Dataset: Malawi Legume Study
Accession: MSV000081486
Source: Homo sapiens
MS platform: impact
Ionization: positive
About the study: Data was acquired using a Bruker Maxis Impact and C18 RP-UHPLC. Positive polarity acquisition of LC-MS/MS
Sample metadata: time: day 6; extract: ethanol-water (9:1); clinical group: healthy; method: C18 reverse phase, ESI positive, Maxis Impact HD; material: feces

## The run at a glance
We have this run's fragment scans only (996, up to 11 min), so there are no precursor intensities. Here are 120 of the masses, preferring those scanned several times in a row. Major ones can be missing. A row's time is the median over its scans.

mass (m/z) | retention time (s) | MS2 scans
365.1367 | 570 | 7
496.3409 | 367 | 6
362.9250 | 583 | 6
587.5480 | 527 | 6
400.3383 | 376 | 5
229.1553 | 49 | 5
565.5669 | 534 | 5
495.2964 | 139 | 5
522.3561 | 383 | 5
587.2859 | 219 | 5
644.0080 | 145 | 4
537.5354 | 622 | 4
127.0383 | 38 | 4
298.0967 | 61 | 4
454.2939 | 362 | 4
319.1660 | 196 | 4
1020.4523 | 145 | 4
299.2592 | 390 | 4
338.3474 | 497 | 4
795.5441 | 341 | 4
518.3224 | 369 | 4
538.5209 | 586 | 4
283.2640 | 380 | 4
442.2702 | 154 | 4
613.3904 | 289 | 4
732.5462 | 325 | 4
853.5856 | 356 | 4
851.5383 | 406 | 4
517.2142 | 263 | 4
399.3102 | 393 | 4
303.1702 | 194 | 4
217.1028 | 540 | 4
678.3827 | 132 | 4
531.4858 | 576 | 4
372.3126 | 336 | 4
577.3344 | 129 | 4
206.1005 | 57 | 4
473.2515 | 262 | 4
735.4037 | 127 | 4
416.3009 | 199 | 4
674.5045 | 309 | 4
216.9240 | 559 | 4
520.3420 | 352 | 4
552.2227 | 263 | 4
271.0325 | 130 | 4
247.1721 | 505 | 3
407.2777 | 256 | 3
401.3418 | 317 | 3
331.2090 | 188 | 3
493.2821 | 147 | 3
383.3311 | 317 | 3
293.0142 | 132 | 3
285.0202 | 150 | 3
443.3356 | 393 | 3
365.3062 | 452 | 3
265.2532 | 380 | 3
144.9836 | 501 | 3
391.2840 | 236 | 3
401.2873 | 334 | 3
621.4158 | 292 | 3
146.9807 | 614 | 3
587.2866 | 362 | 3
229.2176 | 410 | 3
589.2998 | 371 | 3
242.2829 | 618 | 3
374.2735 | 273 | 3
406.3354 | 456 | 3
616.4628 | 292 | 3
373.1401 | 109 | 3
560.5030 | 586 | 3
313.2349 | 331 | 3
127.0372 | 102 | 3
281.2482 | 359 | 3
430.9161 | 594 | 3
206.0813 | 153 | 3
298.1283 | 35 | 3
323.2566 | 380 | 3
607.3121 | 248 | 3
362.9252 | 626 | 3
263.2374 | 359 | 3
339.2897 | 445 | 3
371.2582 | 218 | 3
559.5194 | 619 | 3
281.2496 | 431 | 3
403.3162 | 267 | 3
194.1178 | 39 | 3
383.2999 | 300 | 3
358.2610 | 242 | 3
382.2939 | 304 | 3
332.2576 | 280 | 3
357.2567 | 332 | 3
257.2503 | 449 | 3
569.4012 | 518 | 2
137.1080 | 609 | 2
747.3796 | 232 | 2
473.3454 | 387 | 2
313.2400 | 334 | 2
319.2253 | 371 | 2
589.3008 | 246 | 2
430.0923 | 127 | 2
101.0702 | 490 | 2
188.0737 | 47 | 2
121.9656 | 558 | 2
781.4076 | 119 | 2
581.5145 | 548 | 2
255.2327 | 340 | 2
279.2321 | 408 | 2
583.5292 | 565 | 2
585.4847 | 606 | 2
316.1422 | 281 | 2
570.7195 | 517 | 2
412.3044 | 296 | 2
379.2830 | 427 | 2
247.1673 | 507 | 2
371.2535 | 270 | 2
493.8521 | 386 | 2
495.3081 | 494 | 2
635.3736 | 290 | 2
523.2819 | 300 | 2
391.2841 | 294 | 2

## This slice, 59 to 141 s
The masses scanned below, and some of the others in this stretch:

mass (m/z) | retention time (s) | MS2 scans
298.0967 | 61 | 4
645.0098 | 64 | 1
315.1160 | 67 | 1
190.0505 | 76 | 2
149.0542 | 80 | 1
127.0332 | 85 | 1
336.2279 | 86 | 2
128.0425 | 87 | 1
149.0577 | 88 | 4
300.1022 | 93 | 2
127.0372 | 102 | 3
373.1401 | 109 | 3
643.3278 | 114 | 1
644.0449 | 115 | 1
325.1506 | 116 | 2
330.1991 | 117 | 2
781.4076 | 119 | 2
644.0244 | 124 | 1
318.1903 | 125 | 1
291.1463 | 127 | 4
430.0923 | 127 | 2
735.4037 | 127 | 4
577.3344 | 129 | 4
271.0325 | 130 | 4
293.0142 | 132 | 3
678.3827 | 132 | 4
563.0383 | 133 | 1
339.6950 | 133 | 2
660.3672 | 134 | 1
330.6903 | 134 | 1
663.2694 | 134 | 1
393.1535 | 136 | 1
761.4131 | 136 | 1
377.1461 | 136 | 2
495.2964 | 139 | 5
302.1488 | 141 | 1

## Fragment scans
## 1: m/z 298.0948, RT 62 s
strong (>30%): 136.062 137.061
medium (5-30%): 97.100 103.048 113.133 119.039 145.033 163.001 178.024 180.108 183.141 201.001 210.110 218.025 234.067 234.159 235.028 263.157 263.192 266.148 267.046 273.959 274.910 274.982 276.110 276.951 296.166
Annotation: [M+H]+ of C11H15N5O3S; a weak lead is 5'-methylthioadenosine, CSCC1OC(n2cnc3c(N)ncnc32)C(O)C1O or something close to it. A better scan would help confirm this.
Ranked candidates for C11H15N5O3S [M+H]+:
  5'-methylthioadenosine, CSCC1OC(n2cnc3c(N)ncnc32)C(O)C1O: 0.16
  CSC1C(O)C(CO)OC1n1cnc2c(N)ncnc21: 0.07
  CSC1C(CO)OC(n2cnc3c(N)ncnc32)C1O: 0.03
  2-(6-aminopurin-9-yl)-5-(1-sulfanylethyl)oxolane-3,4-diol, CC(S)C1OC(n2cnc3c(N)ncnc32)C(O)C1O: 0.03
  not listed: 0.71
Peak assignments:
  235.028 C9H7N4O2S+
  234.067 C6H12N5O3S+
  178.024 C7H4N3O3+
  145.033 C6H9O2S+
  136.062 C5H6N5+

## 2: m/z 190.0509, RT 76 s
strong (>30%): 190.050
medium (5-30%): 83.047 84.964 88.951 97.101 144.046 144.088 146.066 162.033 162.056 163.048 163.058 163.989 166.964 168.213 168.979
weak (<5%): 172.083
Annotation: Composition C10H8NO3+; not identified further. A better scan would help confirm this.

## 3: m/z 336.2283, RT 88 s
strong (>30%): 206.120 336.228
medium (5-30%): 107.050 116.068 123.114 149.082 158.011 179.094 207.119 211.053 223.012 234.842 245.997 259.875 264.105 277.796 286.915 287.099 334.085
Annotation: Composition C18H30N3O3+; not identified further. A better scan would help confirm this. Some main peaks are unassigned, so the spectrum may be mixed.

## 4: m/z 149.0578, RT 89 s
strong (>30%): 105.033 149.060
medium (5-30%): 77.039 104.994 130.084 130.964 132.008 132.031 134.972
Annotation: Precursor loses NH3 to 132.031. Low-mass fragments fit 77.039 C6H5+.

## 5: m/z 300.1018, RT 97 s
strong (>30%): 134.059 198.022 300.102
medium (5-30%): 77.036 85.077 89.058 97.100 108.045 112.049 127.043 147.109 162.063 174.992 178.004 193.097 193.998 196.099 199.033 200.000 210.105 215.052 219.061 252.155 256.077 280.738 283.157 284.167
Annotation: Tentative composition C12H18N3O4S+. A better scan would help confirm this.
Ranked candidates for C12H17N3O4S [M+H]+:
  Imipenem, CC(O)C1C(=O)N2C(C(=O)O)=C(SCCNC=N)CC12: 0.21
  not listed: 0.79
Peak assignments:
  300.102 C12H18N3O4S+ precursor
  210.105 C10H16N3S+
  200.000 C7H6NO4S+
  199.033 C11H7N2S+
  198.022 C8H8NO3S+
  193.097 C10H13N2O2+
  134.059 C8H8NO+
  108.045 C6H6NO+
  85.077 C4H9N2+

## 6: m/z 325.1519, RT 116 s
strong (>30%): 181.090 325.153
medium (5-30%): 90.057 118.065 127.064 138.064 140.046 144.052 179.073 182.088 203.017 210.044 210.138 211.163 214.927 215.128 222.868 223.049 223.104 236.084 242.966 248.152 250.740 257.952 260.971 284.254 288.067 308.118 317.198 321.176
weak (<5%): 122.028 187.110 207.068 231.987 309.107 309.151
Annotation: Tentative composition C14H21N4O5+. A better scan would help confirm this.
Peak assignments:
  325.153 C14H21N4O5+ precursor
  223.104 C6H15N4O5+
  207.068 C12H7N4+
  140.046 C5H6N3O2+
  118.065 C8H8N+

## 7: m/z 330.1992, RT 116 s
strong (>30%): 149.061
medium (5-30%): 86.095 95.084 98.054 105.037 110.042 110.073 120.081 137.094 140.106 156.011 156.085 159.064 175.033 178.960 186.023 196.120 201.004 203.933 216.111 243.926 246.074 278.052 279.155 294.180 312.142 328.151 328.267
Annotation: Precursor loses 2 H2O to 294.180. Low-mass fragments fit 120.081 C8H10N+.

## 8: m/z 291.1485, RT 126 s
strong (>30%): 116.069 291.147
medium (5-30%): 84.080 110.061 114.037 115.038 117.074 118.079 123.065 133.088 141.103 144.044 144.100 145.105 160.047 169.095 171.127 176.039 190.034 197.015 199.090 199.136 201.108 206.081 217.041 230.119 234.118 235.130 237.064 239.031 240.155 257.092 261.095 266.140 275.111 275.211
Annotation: Low-mass fragments fit 141.103 C7H13N2O+, 110.061 C6H8NO+, 84.080 C5H10N+. Often a marker: 84.080 (lysine or pipecolate immonium); isomers are possible.

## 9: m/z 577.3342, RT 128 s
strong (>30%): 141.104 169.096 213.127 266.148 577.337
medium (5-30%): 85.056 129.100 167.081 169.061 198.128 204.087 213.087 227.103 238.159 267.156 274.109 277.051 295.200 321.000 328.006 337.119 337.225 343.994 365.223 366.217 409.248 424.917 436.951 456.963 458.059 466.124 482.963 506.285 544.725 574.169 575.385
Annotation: C28H45N6O7+; most likely C28H44N6O7 as [M+H]+. No structure assigned. Class: Polypeptides. A better scan would help confirm this.
Ranked candidates for C28H44N6O7 [M+H]+:
  CC(N)C(=O)N1CCCC1C(=O)N1CCCC1C(=O)NC(C(=O)N1CCCC1C(=O)N1CCCC1C(=O)O)C(C)C (in silico): 0.17
  not listed: 0.83
Peak assignments:
  577.337 C28H45N6O7+ precursor
  506.285 C26H40N3O7+
  409.248 C25H33N2O3+
  366.217 C22H28N3O2+
  365.223 C23H29N2O2+
  238.159 C17H20N+
  213.127 C15H17O+
  198.128 C14H16N+
  169.061 C7H9N2O3+
  167.081 C8H11N2O2+

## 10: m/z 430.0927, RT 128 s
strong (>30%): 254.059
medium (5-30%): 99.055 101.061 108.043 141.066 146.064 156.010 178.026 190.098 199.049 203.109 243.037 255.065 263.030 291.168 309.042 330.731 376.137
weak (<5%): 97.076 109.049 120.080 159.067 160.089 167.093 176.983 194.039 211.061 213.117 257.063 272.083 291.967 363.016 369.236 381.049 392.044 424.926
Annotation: Tentatively Cc1cc(N(C2OC(C(=O)O)C(O)C(O)C2O)S(=O)(=O)c2ccc(N)cc2)no1 (C16H19N3O9S, [M+H]+). A better scan would help confirm this.
Ranked candidates for C16H19N3O9S [M+H]+:
  Cc1cc(N(C2OC(C(=O)O)C(O)C(O)C2O)S(=O)(=O)c2ccc(N)cc2)no1: 0.66
  Cc1cc(N(C(=O)C2OC(O)C(O)C(O)C2O)S(=O)(=O)c2ccc(N)cc2)no1: 0.03
  not listed: 0.31
Peak assignments:
  309.042 C14H13O6S+
  254.059 C10H12N3O3S+
  211.061 C10H11O5+
  194.039 C8H8N3OS+
  190.098 C10H12N3O+
  146.064 C6H12NOS+
  141.066 C6H9N2O2+
  109.049 C3H9O4+
  101.061 C5H9O2+
  99.055 C4H7N2O+
  97.076 C5H9N2+

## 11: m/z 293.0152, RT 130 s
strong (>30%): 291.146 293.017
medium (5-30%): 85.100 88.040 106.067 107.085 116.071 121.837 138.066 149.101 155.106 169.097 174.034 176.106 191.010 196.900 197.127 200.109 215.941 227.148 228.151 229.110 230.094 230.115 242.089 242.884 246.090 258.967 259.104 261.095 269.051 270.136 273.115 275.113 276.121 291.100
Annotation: Low-mass fragments fit 88.040 C3H6NO2+.

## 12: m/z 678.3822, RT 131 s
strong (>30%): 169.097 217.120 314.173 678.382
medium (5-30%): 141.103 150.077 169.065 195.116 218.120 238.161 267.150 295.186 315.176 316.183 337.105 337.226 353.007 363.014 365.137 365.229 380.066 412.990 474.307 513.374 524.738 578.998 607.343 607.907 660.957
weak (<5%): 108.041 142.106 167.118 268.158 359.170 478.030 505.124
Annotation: C32H52N7O9+; most likely C32H51N7O9 as [M+H]+. No structure assigned. Class: Polypeptides. A better scan would help confirm this.
Ranked candidates for C32H51N7O9 [M+H]+:
  CC(N)C(=O)N1CCCC1C(=O)N1CCCC1C(=O)NC(C(=O)N1CCCC1C(=O)N1CCCC1C(=O)NC(C(=O)O)C(C)O)C(C)C (in silico): 0.18
  not listed: 0.82
Peak assignments:
  678.382 C32H52N7O9+ precursor
  607.343 C29H47N6O8+
  267.150 C17H19N2O+
  195.116 C15H15+
  169.097 C8H13N2O2+
  169.065 C12H9O+
  167.118 C9H15N2O+
  141.103 C7H13N2O+

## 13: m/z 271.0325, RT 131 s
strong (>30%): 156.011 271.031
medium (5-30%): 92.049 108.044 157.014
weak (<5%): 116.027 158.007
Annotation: sulfamethizole, C9H10N4O2S2, [M+H]+, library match (level 2). SMILES Cc1nnc(NS(=O)(=O)c2ccc(N)cc2)s1.
Peak assignments:
  271.031 C9H11N4O2S2+ precursor
  156.011 C6H6NO2S+
  116.027 C3H6N3S+
  108.044 C6H6NO+
  92.049 C6H6N+

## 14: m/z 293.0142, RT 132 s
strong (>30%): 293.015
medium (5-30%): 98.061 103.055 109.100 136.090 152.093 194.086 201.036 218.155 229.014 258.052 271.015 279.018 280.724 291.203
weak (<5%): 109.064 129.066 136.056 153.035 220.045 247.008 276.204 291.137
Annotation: Elutes with scan 13, and together they fit one molecule, C9H10N4O2S2, as [M+H]+ there and [M+Na]+ here. The ion is then C9H10N4NaO2S2+.

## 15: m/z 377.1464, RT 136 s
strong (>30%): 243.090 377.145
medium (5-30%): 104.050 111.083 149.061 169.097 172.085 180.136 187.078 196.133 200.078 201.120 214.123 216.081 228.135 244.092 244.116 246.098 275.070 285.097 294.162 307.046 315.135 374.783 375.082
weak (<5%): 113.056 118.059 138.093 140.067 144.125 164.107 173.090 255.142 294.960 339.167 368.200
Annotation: [M+H]+ of C17H20N4O6, probably Riboflavin, Cc1cc2nc3c(=O)[nH]c(=O)nc-3n(CC(O)C(O)C(O)CO)c2cc1C. Class: Pteridines and derivatives.
Ranked candidates for C17H20N4O6 [M+H]+:
  Riboflavin, Cc1cc2nc3c(=O)[nH]c(=O)nc-3n(CC(O)C(O)C(O)CO)c2cc1C: 0.80
  Cc1cc2nc3[nH]c(=O)n(CC(O)C(O)C(O)CO)c(=O)c3nc2cc1C: 0.05
  Cc1ccc2c(nc3c(=O)[nH]c(=O)nc-3n2CC(O)C(O)C(O)CO)c1C: 0.04
  Cc1cccc2c1nc1c(=O)n(C)c(=O)nc-1n2CC(O)C(O)C(O)CO: 0.03
  not listed: 0.08
Peak assignments:
  377.145 C17H21N4O6+ precursor
  285.097 C14H13N4O3+
  246.098 C10H16NO6+
  216.081 C16H10N+
  214.123 C14H16NO+
  196.133 C11H18NO2+
  169.097 C8H13N2O2+
  164.107 C10H14NO+
  138.093 C8H12NO+
  104.050 C7H6N+

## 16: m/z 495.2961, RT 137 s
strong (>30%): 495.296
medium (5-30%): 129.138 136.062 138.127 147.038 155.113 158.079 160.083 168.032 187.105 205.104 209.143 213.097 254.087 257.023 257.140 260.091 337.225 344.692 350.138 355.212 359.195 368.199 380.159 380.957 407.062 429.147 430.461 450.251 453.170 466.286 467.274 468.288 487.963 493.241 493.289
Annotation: Composition C28H39N4O4+; not identified further. A better scan would help confirm this.

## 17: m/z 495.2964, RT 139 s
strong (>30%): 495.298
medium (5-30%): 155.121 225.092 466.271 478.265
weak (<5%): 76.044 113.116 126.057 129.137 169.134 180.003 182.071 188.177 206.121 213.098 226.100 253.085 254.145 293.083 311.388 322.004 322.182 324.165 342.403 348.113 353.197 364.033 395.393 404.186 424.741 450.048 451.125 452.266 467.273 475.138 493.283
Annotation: Composition C28H39N4O4+; not identified further. A better scan would help confirm this.

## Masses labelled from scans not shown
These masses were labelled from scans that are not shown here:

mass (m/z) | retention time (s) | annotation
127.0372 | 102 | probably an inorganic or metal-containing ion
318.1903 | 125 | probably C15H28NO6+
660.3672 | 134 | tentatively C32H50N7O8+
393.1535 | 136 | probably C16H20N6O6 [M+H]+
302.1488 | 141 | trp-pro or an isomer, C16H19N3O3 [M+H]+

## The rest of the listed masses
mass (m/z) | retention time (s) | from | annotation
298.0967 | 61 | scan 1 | tentatively 5'-methylthioadenosine or an isomer, C11H15N5O3S [M+H]+
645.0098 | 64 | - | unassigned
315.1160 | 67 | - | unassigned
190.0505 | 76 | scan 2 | probably C10H8NO3+
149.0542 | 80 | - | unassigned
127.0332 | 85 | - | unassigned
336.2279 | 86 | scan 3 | probably C18H30N3O3+ (the spectrum may be mixed)
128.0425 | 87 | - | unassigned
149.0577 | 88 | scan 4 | unassigned
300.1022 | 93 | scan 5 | tentatively C12H18N3O4S+
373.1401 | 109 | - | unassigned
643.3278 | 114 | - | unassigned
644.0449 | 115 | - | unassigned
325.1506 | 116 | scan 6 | tentatively C14H21N4O5+
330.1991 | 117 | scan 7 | unassigned
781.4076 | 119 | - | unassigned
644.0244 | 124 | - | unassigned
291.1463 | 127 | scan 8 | unassigned
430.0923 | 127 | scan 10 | tentatively Cc1cc(N(C2OC(C(=O)O)C(O)C(O)C2O)S(=O)(=O)c2ccc(N)cc2)no1, C16H19N3O9S [M+H]+
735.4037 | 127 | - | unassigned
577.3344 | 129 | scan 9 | probably C28H44N6O7 [M+H]+
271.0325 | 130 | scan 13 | putatively sulfamethizole, C9H10N4O2S2 [M+H]+, often an added standard
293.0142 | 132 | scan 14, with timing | probably [M+Na]+ of the molecule that gives 271.0325 (putatively sulfamethizole), often an added standard
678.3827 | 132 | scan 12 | probably C32H51N7O9 [M+H]+
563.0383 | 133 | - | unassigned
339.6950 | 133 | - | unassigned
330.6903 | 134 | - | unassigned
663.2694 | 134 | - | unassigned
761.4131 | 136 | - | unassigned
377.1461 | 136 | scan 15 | likely Riboflavin, C17H20N4O6 [M+H]+
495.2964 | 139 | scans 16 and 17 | probably C28H39N4O4+

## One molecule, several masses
- At 130 s, 2 masses probably come from one molecule, putatively sulfamethizole (C9H10N4O2S2), often an added standard: 271.0325 [M+H]+ and 293.0142 [M+Na]+.